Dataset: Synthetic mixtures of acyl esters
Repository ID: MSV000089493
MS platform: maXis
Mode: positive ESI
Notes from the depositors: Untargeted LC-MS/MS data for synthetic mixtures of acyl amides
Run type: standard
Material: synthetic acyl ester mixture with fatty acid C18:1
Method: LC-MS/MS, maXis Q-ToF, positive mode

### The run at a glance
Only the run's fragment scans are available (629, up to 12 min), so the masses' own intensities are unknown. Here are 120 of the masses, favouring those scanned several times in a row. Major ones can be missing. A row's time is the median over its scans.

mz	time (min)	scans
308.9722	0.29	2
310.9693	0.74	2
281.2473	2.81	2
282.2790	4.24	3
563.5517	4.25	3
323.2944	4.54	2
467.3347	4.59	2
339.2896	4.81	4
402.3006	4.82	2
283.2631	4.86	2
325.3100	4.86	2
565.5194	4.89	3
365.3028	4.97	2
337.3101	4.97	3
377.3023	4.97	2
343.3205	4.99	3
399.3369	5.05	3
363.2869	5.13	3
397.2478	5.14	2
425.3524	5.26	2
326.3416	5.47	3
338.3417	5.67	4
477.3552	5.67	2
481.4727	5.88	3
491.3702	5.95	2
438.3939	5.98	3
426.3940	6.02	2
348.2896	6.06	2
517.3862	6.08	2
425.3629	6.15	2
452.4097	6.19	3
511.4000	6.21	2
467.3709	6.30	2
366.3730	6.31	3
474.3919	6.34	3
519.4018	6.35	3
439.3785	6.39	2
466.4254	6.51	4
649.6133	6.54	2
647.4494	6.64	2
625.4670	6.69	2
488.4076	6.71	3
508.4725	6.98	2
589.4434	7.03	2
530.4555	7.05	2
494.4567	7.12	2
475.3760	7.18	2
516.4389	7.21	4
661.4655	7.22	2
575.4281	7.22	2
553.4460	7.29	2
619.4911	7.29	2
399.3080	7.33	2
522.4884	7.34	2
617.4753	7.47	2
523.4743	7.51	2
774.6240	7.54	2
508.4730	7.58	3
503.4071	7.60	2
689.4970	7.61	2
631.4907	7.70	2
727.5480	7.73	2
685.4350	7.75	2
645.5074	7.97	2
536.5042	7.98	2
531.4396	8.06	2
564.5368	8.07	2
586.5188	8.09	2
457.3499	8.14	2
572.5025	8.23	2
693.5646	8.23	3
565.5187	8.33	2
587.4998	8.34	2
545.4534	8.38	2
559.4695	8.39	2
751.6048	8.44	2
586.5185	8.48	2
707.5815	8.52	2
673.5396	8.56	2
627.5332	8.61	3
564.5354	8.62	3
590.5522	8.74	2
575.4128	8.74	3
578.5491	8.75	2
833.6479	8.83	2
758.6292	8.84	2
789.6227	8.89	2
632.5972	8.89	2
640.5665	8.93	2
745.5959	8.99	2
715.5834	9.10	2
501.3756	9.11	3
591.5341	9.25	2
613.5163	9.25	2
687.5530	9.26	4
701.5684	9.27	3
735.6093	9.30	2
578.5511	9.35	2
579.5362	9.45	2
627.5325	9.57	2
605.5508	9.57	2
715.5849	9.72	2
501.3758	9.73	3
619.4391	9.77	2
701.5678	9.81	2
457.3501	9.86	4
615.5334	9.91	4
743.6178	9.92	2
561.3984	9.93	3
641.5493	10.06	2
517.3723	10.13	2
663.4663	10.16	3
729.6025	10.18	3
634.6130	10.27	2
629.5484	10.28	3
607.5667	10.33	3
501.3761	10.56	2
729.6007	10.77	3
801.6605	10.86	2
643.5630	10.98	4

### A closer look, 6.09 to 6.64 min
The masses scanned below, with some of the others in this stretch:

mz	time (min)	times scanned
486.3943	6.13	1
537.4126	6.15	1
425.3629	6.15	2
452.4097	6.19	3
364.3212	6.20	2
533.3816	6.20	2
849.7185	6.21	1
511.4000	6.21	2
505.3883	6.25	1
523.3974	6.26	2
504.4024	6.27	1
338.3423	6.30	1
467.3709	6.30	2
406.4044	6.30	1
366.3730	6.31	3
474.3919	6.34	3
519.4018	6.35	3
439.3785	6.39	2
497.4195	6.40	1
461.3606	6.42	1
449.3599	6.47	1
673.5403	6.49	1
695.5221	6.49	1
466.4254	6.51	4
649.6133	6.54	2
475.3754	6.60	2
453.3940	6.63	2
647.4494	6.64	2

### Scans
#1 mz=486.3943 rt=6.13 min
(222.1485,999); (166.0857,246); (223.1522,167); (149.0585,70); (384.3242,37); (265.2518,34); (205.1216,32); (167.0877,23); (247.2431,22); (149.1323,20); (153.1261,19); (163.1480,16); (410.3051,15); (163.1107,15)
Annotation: Likely formula C31H51NO3 ([M+H]+, ion C31H52NO3+). Estimated probability 0.83.
Peaks:
  m/z 222.1485 C13H20NO2+
  m/z 166.0857 C9H12NO2+
  m/z 149.0585 C9H9O2+

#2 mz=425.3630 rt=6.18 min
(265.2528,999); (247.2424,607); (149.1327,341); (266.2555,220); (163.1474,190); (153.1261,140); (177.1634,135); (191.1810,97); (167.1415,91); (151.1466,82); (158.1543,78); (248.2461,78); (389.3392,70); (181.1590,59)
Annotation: Likely formula C26H48O4 ([M+H]+, ion C26H49O4+). Estimated probability 0.97. Likely class: Fatty Acyls.
Peaks:
  m/z 389.3392 C26H45O2+
  m/z 265.2528 C18H33O+
  m/z 247.2424 C18H31+
  m/z 181.1590 C12H21O+
  m/z 177.1634 C13H21+
  m/z 163.1474 C12H19+
  m/z 149.1327 C11H17+

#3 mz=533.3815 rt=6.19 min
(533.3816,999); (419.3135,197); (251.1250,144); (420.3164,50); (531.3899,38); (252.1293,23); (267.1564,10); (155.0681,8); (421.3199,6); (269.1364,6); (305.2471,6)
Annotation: Likely formula C30H54O6 ([M+Na]+, ion C30H54NaO6+). Estimated probability 0.98.
Peaks:
  m/z 533.3816 precursor
  m/z 267.1564 C13H24NaO4+
  m/z 251.1250 C12H20NaO4+
  m/z 155.0681 C6H12NaO3+

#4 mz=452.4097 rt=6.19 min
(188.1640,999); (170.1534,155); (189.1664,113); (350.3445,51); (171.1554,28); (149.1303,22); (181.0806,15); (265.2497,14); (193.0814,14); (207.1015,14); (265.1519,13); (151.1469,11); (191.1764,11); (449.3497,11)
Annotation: Tentatively the lipid Cer 28:2;O2 (C28H53NO3, [M+H]+). Estimated probability 0.61.
Peaks:
  m/z 188.1640 C10H22NO2+
  m/z 170.1534 C10H20NO+

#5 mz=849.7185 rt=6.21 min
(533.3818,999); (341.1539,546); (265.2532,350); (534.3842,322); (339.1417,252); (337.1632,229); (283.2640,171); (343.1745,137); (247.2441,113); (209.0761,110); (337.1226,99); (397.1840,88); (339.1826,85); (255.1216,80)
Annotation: Appears at about the same time as scan 2, and the two masses fit one molecule, C26H48O4, as [M+H]+ there and [2M+H]+ here. So this ion is probably C52H97O8+.

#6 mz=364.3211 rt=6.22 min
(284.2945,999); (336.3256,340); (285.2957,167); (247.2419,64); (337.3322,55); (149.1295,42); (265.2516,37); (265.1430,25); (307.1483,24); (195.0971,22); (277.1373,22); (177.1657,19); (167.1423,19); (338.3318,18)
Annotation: Composition C23H42NO2+; not identified further. Estimated probability 0.99.
Structure candidates, most likely first:
  benzoxonium chloride, CCCCCCCCCCCC[N+](CCO)(CCO)Cc1ccccc1 as [M]+, p=0.10
  N-(furan-2-ylmethyl)octadecanamide, CCCCCCCCCCCCCCCCCC(=O)NCc1ccco1 as [M+H]+, p=0.06
  other, p=0.84
Peaks:
  m/z 336.3256 C22H42NO+
  m/z 284.2945 C18H38NO+
  m/z 247.2419 C18H31+

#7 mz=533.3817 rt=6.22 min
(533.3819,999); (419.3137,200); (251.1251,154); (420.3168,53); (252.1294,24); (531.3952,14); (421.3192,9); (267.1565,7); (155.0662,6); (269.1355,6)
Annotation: Likely formula C30H54O6 ([M+Na]+, ion C30H54NaO6+). Estimated probability 0.98.
Peaks:
  m/z 533.3819 precursor
  m/z 251.1251 C12H20NaO4+

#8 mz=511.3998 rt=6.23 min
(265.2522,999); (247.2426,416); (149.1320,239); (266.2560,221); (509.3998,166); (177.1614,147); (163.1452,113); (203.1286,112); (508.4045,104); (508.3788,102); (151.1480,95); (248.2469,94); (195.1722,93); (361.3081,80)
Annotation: Comes out with scan 3, and the two masses fit one molecule, C30H54O6, as [M+Na]+ there and [M+H]+ here. So this ion is probably C30H55O6+.

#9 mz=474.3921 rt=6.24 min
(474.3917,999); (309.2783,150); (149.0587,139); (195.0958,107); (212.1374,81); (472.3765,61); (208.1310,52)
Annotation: Composition C28H53NNaO3+; not identified further. This ion alone may not settle the call. Estimated probability 0.92.
Peaks:
  m/z 474.3917 precursor
  m/z 309.2783 C20H37O2+
  m/z 208.1310 C10H19NNaO2+
  m/z 149.0587 C9H9O2+

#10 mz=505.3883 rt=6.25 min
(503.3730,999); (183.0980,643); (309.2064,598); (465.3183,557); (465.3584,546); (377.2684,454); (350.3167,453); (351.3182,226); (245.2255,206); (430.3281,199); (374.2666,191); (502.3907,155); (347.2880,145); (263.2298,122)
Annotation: Tentative composition C31H53O5+.

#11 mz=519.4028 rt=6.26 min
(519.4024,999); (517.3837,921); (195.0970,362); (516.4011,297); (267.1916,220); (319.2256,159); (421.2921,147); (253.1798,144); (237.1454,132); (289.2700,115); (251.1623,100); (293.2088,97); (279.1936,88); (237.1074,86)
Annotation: Tentative composition C30H56NaO5+. This ion alone may not settle the call.

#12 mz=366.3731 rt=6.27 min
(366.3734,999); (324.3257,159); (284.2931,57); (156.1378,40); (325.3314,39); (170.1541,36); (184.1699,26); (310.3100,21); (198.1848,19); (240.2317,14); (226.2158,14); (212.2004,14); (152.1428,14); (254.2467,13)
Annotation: Likely formula C24H47NO ([M+H]+, ion C24H48NO+). Estimated probability 0.93.
Peaks:
  m/z 366.3734 precursor
  m/z 324.3257 C21H42NO+
  m/z 310.3100 C20H40NO+
  m/z 284.2931 C18H38NO+
  m/z 254.2467 C16H32NO+
  m/z 240.2317 C15H30NO+
  m/z 226.2158 C14H28NO+
  m/z 212.2004 C13H26NO+
  m/z 198.1848 C12H24NO+
  m/z 184.1699 C11H22NO+
  m/z 170.1541 C10H20NO+
  m/z 156.1378 C9H18NO+
  m/z 152.1428 C10H18N+

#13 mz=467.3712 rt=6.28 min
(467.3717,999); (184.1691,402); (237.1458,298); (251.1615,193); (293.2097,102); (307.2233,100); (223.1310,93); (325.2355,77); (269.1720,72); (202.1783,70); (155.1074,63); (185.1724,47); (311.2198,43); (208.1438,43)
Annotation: Formula: undetermined. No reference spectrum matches.

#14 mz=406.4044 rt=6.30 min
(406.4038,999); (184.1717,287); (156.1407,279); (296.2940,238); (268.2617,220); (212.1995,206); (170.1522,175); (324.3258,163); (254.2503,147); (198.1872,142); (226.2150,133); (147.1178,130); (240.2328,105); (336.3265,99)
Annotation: Likely formula C27H51NO ([M+H]+, ion C27H52NO+).

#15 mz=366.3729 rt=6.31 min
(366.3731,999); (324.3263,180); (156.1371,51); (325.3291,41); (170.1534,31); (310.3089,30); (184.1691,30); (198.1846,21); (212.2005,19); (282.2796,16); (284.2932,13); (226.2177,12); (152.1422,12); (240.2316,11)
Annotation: Likely formula C24H47NO ([M+H]+, ion C24H48NO+). Estimated probability 0.93.
Peaks:
  m/z 366.3731 precursor
  m/z 324.3263 C21H42NO+
  m/z 310.3089 C20H40NO+
  m/z 284.2932 C18H38NO+
  m/z 282.2796 C18H36NO+
  m/z 240.2316 C15H30NO+
  m/z 212.2005 C13H26NO+
  m/z 198.1846 C12H24NO+
  m/z 184.1691 C11H22NO+
  m/z 170.1534 C10H20NO+
  m/z 156.1371 C9H18NO+
  m/z 152.1422 C10H18N+

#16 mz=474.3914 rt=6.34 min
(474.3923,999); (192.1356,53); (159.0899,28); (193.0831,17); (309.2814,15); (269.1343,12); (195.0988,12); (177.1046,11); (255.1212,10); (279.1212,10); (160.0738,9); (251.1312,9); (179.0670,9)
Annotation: Composition C28H53NNaO3+; not identified further. This ion alone may not settle the call. Estimated probability 0.92.
Peaks:
  m/z 474.3923 precursor
  m/z 195.0988 C9H16NaO3+
  m/z 193.0831 C9H14NaO3+
  m/z 192.1356 C10H19NNaO+
  m/z 179.0670 C8H12NaO3+
  m/z 160.0738 C8H11NNaO+

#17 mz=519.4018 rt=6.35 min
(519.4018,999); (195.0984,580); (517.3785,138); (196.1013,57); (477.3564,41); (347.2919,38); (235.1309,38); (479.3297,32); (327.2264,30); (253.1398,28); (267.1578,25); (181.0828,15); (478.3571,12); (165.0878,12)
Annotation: Tentative composition C30H56NaO5+. This ion alone may not settle the call. Estimated probability 0.73.
Peaks:
  m/z 519.4018 precursor
  m/z 347.2919 C21H40NaO2+
  m/z 267.1578 C15H23O4+
  m/z 253.1398 C12H22NaO4+
  m/z 235.1309 C12H20NaO3+
  m/z 195.0984 C9H16NaO3+

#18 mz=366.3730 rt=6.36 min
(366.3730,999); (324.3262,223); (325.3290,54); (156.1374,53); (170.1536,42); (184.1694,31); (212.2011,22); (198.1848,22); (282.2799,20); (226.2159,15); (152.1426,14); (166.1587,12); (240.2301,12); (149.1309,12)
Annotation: Likely formula C24H47NO ([M+H]+, ion C24H48NO+). Estimated probability 0.94.
Peaks:
  m/z 366.3730 precursor
  m/z 324.3262 C21H42NO+
  m/z 226.2159 C14H28NO+
  m/z 212.2011 C13H26NO+
  m/z 198.1848 C12H24NO+
  m/z 184.1694 C11H22NO+
  m/z 170.1536 C10H20NO+
  m/z 166.1587 C11H20N+
  m/z 156.1374 C9H18NO+
  m/z 152.1426 C10H18N+

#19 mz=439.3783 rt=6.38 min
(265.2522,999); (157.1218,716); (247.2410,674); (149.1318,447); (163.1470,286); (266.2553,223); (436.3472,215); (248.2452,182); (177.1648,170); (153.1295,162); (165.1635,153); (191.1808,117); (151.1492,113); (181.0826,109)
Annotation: Lipid FA 17:1 ester of 3-hydroxydecanoic acid (C27H50O4, [M+H]+); chains and positions are not fixed. This scan alone may not settle the call. Estimated probability 0.92.
Peaks:
  m/z 265.2522 C18H33O+
  m/z 247.2410 C18H31+
  m/z 165.1635 C12H21+
  m/z 163.1470 C12H19+
  m/z 157.1218 C9H17O2+
  m/z 149.1318 C11H17+

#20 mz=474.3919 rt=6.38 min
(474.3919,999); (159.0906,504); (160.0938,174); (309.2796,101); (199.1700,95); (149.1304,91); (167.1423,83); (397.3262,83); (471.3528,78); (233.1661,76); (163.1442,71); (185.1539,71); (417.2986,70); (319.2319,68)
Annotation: Tentative composition C28H53NNaO3+. This ion alone may not settle the call.

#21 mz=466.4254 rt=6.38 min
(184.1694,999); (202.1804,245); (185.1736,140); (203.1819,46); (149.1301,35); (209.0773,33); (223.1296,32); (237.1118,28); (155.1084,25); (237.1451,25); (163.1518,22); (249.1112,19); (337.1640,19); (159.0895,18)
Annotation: Tentative formulas, best first: C29H56NO3+, score 0.53. If right, neutral C29H55NO3, [M+H]+. If C29H56NO3+: assigned ions: 202.1804 C11H24NO2+, 184.1694 C11H22NO+. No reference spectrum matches.

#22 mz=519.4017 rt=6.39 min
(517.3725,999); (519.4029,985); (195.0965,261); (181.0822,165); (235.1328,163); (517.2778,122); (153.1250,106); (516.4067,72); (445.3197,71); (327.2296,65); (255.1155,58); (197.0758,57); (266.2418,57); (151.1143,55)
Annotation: Tentative composition C30H56NaO5+. This ion alone may not settle the call.

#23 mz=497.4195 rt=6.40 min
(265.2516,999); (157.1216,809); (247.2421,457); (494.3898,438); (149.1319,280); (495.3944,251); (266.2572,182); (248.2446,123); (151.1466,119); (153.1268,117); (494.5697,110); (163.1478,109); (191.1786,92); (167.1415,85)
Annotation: Composition C30H57O5+; not identified further. Estimated probability 0.95.
Peaks:
  m/z 265.2516 C18H33O+
  m/z 247.2421 C18H31+
  m/z 191.1786 C14H23+
  m/z 163.1478 C12H19+
  m/z 157.1216 C9H17O2+
  m/z 153.1268 C10H17O+
  m/z 149.1319 C11H17+

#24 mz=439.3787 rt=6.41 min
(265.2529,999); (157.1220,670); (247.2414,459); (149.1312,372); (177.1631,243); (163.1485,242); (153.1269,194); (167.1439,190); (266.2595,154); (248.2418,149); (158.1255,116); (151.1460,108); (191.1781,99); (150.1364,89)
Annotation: Likely formula C27H50O4 ([M+H]+, ion C27H51O4+). Estimated probability 0.95. Likely class: Fatty Acyls.
Peaks:
  m/z 265.2529 C18H33O+
  m/z 247.2414 C18H31+
  m/z 191.1781 C14H23+
  m/z 177.1631 C13H21+
  m/z 163.1485 C12H19+
  m/z 157.1220 C9H17O2+
  m/z 153.1269 C10H17O+
  m/z 149.1312 C11H17+

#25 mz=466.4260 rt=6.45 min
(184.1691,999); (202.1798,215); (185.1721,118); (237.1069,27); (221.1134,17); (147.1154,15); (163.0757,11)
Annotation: Tentative composition C29H56NO3+. Estimated probability 0.85.
Peaks:
  m/z 202.1798 C11H24NO2+
  m/z 184.1691 C11H22NO+

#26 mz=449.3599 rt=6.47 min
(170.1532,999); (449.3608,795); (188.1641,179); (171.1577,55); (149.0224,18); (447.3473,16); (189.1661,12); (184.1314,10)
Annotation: Composition C26H50NaO4+; not identified further. This ion alone may not settle the call. Some main peaks are unassigned, so the spectrum may be mixed.

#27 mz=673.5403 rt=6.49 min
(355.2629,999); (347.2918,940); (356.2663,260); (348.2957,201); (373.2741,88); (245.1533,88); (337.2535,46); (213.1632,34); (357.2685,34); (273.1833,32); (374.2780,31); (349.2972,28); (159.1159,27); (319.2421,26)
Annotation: *OC1CCC2(C)C(C1)CC(O)C1C2CC(O)C2(C)C(C(C)CCC(=O)O)CCC12 with * = one 18:1 acyl chain, C42H72O6, [M+H]+ (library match).
Peaks:
  m/z 373.2741 C24H37O3+
  m/z 355.2629 C24H35O2+
  m/z 319.2421 C24H31+
  m/z 273.1833 C18H25O2+
  m/z 245.1533 C16H21O2+
  m/z 213.1632 C16H21+
  m/z 159.1159 C12H15+

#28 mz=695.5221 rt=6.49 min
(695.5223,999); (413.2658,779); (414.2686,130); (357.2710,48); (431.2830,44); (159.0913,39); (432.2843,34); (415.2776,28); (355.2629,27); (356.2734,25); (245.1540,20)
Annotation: Comes out with scan 27, and together they fit one molecule, C42H72O6, as [M+H]+ there and [M+Na]+ here. [M+Na]+ of C42H72O6; probably CCCCCCCCC=CCCCCCCCC(=O)OC1CCC2(C)C(C1)CC(O)C1C2CC(O)C2(C)C(C(C)CCC(=O)O)CCC12 or a near isomer. Estimated probability 0.82. Likely class: Steroids and steroid derivatives.
Structure candidates for C42H72O6 [M+Na]+, most likely first:
  CCCCCCCCC=CCCCCCCCC(=O)OC1CCC2(C)C(C1)CC(O)C1C2CC(O)C2(C)C(C(C)CCC(=O)O)CCC12, p=0.47
  other, p=0.53
Peaks:
  m/z 695.5223 precursor
  m/z 413.2658 C24H38NaO4+

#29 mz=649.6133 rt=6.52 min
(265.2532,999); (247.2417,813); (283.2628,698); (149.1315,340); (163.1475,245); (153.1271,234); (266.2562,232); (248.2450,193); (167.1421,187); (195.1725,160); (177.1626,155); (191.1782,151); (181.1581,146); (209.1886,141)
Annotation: Composition C42H81O4+; not identified further. Estimated probability 0.97. Likely class: Fatty Acyls.
Peaks:
  m/z 283.2628 C18H35O2+
  m/z 247.2417 C18H31+
  m/z 209.1886 C14H25O+
  m/z 191.1782 C14H23+
  m/z 181.1581 C12H21O+
  m/z 177.1626 C13H21+
  m/z 167.1421 C11H19O+
  m/z 163.1475 C12H19+
  m/z 153.1271 C10H17O+
  m/z 149.1315 C11H17+

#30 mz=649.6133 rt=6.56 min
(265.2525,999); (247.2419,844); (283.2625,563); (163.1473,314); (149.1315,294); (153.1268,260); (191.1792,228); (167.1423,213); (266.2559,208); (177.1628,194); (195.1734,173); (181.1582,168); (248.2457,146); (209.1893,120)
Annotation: Composition C42H81O4+; not identified further. Estimated probability 0.97. Likely class: Fatty Acyls.
Peaks:
  m/z 283.2625 C18H35O2+
  m/z 265.2525 C18H33O+
  m/z 247.2419 C18H31+
  m/z 209.1893 C14H25O+
  m/z 195.1734 C13H23O+
  m/z 191.1792 C14H23+
  m/z 181.1582 C12H21O+
  m/z 177.1628 C13H21+
  m/z 167.1423 C11H19O+
  m/z 163.1473 C12H19+
  m/z 153.1268 C10H17O+
  m/z 149.1315 C11H17+

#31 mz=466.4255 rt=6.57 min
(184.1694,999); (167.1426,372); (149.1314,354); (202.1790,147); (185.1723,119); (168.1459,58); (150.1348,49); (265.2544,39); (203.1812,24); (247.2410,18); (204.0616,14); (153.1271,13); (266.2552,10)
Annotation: Likely formula C29H55NO3 ([M+H]+, ion C29H56NO3+). Estimated probability 0.82.
Peaks:
  m/z 202.1790 C11H24NO2+
  m/z 184.1694 C11H22NO+
  m/z 167.1426 C11H19O+
  m/z 149.1314 C11H17+

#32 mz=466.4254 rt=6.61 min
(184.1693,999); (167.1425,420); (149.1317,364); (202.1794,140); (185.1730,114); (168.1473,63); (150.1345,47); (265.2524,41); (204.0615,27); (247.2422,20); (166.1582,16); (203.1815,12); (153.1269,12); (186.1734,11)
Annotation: Likely formula C29H55NO3 ([M+H]+, ion C29H56NO3+). Estimated probability 0.81.
Peaks:
  m/z 265.2524 C18H33O+
  m/z 202.1794 C11H24NO2+
  m/z 184.1693 C11H22NO+
  m/z 167.1425 C11H19O+
  m/z 149.1317 C11H17+

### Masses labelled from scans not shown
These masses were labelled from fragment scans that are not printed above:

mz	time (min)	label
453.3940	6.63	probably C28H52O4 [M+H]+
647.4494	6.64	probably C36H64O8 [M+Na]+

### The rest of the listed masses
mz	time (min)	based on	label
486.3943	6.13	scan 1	probably C31H51NO3 [M+H]+
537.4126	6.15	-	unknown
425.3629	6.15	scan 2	probably C26H48O4 [M+H]+
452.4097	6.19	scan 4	tentatively Cer 28:2;O2, C28H53NO3 [M+H]+
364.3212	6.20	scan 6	C23H42NO2+
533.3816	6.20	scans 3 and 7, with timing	probably [M+Na]+ of the molecule that gives 511.4000 (C30H54O6)
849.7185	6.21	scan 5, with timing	probably [2M+H]+ of the molecule that gives 425.3629 (C26H48O4)
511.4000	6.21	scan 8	probably C30H54O6 [M+H]+
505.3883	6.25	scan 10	tentatively C31H53O5+
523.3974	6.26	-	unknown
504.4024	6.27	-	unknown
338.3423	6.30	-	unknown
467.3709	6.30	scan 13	unknown
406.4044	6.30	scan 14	probably C27H51NO [M+H]+
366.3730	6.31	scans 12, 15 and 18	probably C24H47NO [M+H]+
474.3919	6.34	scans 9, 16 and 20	probably C28H53NNaO3+
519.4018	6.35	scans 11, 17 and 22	tentatively C30H56NaO5+
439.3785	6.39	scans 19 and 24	likely FA 17:1 ester of 3-hydroxydecanoic acid, C27H50O4 [M+H]+
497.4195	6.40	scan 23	C30H57O5+
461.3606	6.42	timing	probably [M+Na]+ of the molecule that gives 439.3785 (likely FA 17:1 ester of 3-hydroxydecanoic acid)
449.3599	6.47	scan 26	probably C26H50NaO4+ (the spectrum may be mixed)
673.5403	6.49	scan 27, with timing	probably [M+H]+ of the molecule that gives 695.5221 (C42H72O6)
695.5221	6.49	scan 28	likely CCCCCCCCC=CCCCCCCCC(=O)OC1CCC2(C)C(C1)CC(O)C1C2CC(O)C2(C)C(C(C)CCC(=O)O)CCC12 or an isomer, C42H72O6 [M+Na]+
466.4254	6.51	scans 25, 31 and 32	probably C29H55NO3 [M+H]+
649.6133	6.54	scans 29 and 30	C42H81O4+
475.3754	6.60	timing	probably [M+Na]+ of the molecule that gives 453.3940 (C28H52O4)

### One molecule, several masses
- At 6.15 min, 2 masses probably come from one molecule, C26H48O4: 425.3629 [M+H]+ and 849.7185 [2M+H]+.
- At 6.21 min, 2 masses probably come from one molecule, C30H54O6: 511.4000 [M+H]+ and 533.3816 [M+Na]+.
- At 6.39 min, 2 masses probably come from one molecule, likely FA 17:1 ester of 3-hydroxydecanoic acid (C27H50O4): 439.3785 [M+H]+ and 461.3606 [M+Na]+.
- At 6.49 min, 2 masses probably come from one molecule, likely CCCCCCCCC=CCCCCCCCC(=O)OC1CCC2(C)C(C1)CC(O)C1C2CC(O)C2(C)C(C(C)CCC(=O)O)CCC12 or an isomer (C42H72O6): 695.5221 [M+Na]+ and 673.5403 [M+H]+.
- At 6.63 min, 2 masses probably come from one molecule, C28H52O4: 453.3940 [M+H]+ and 475.3754 [M+Na]+.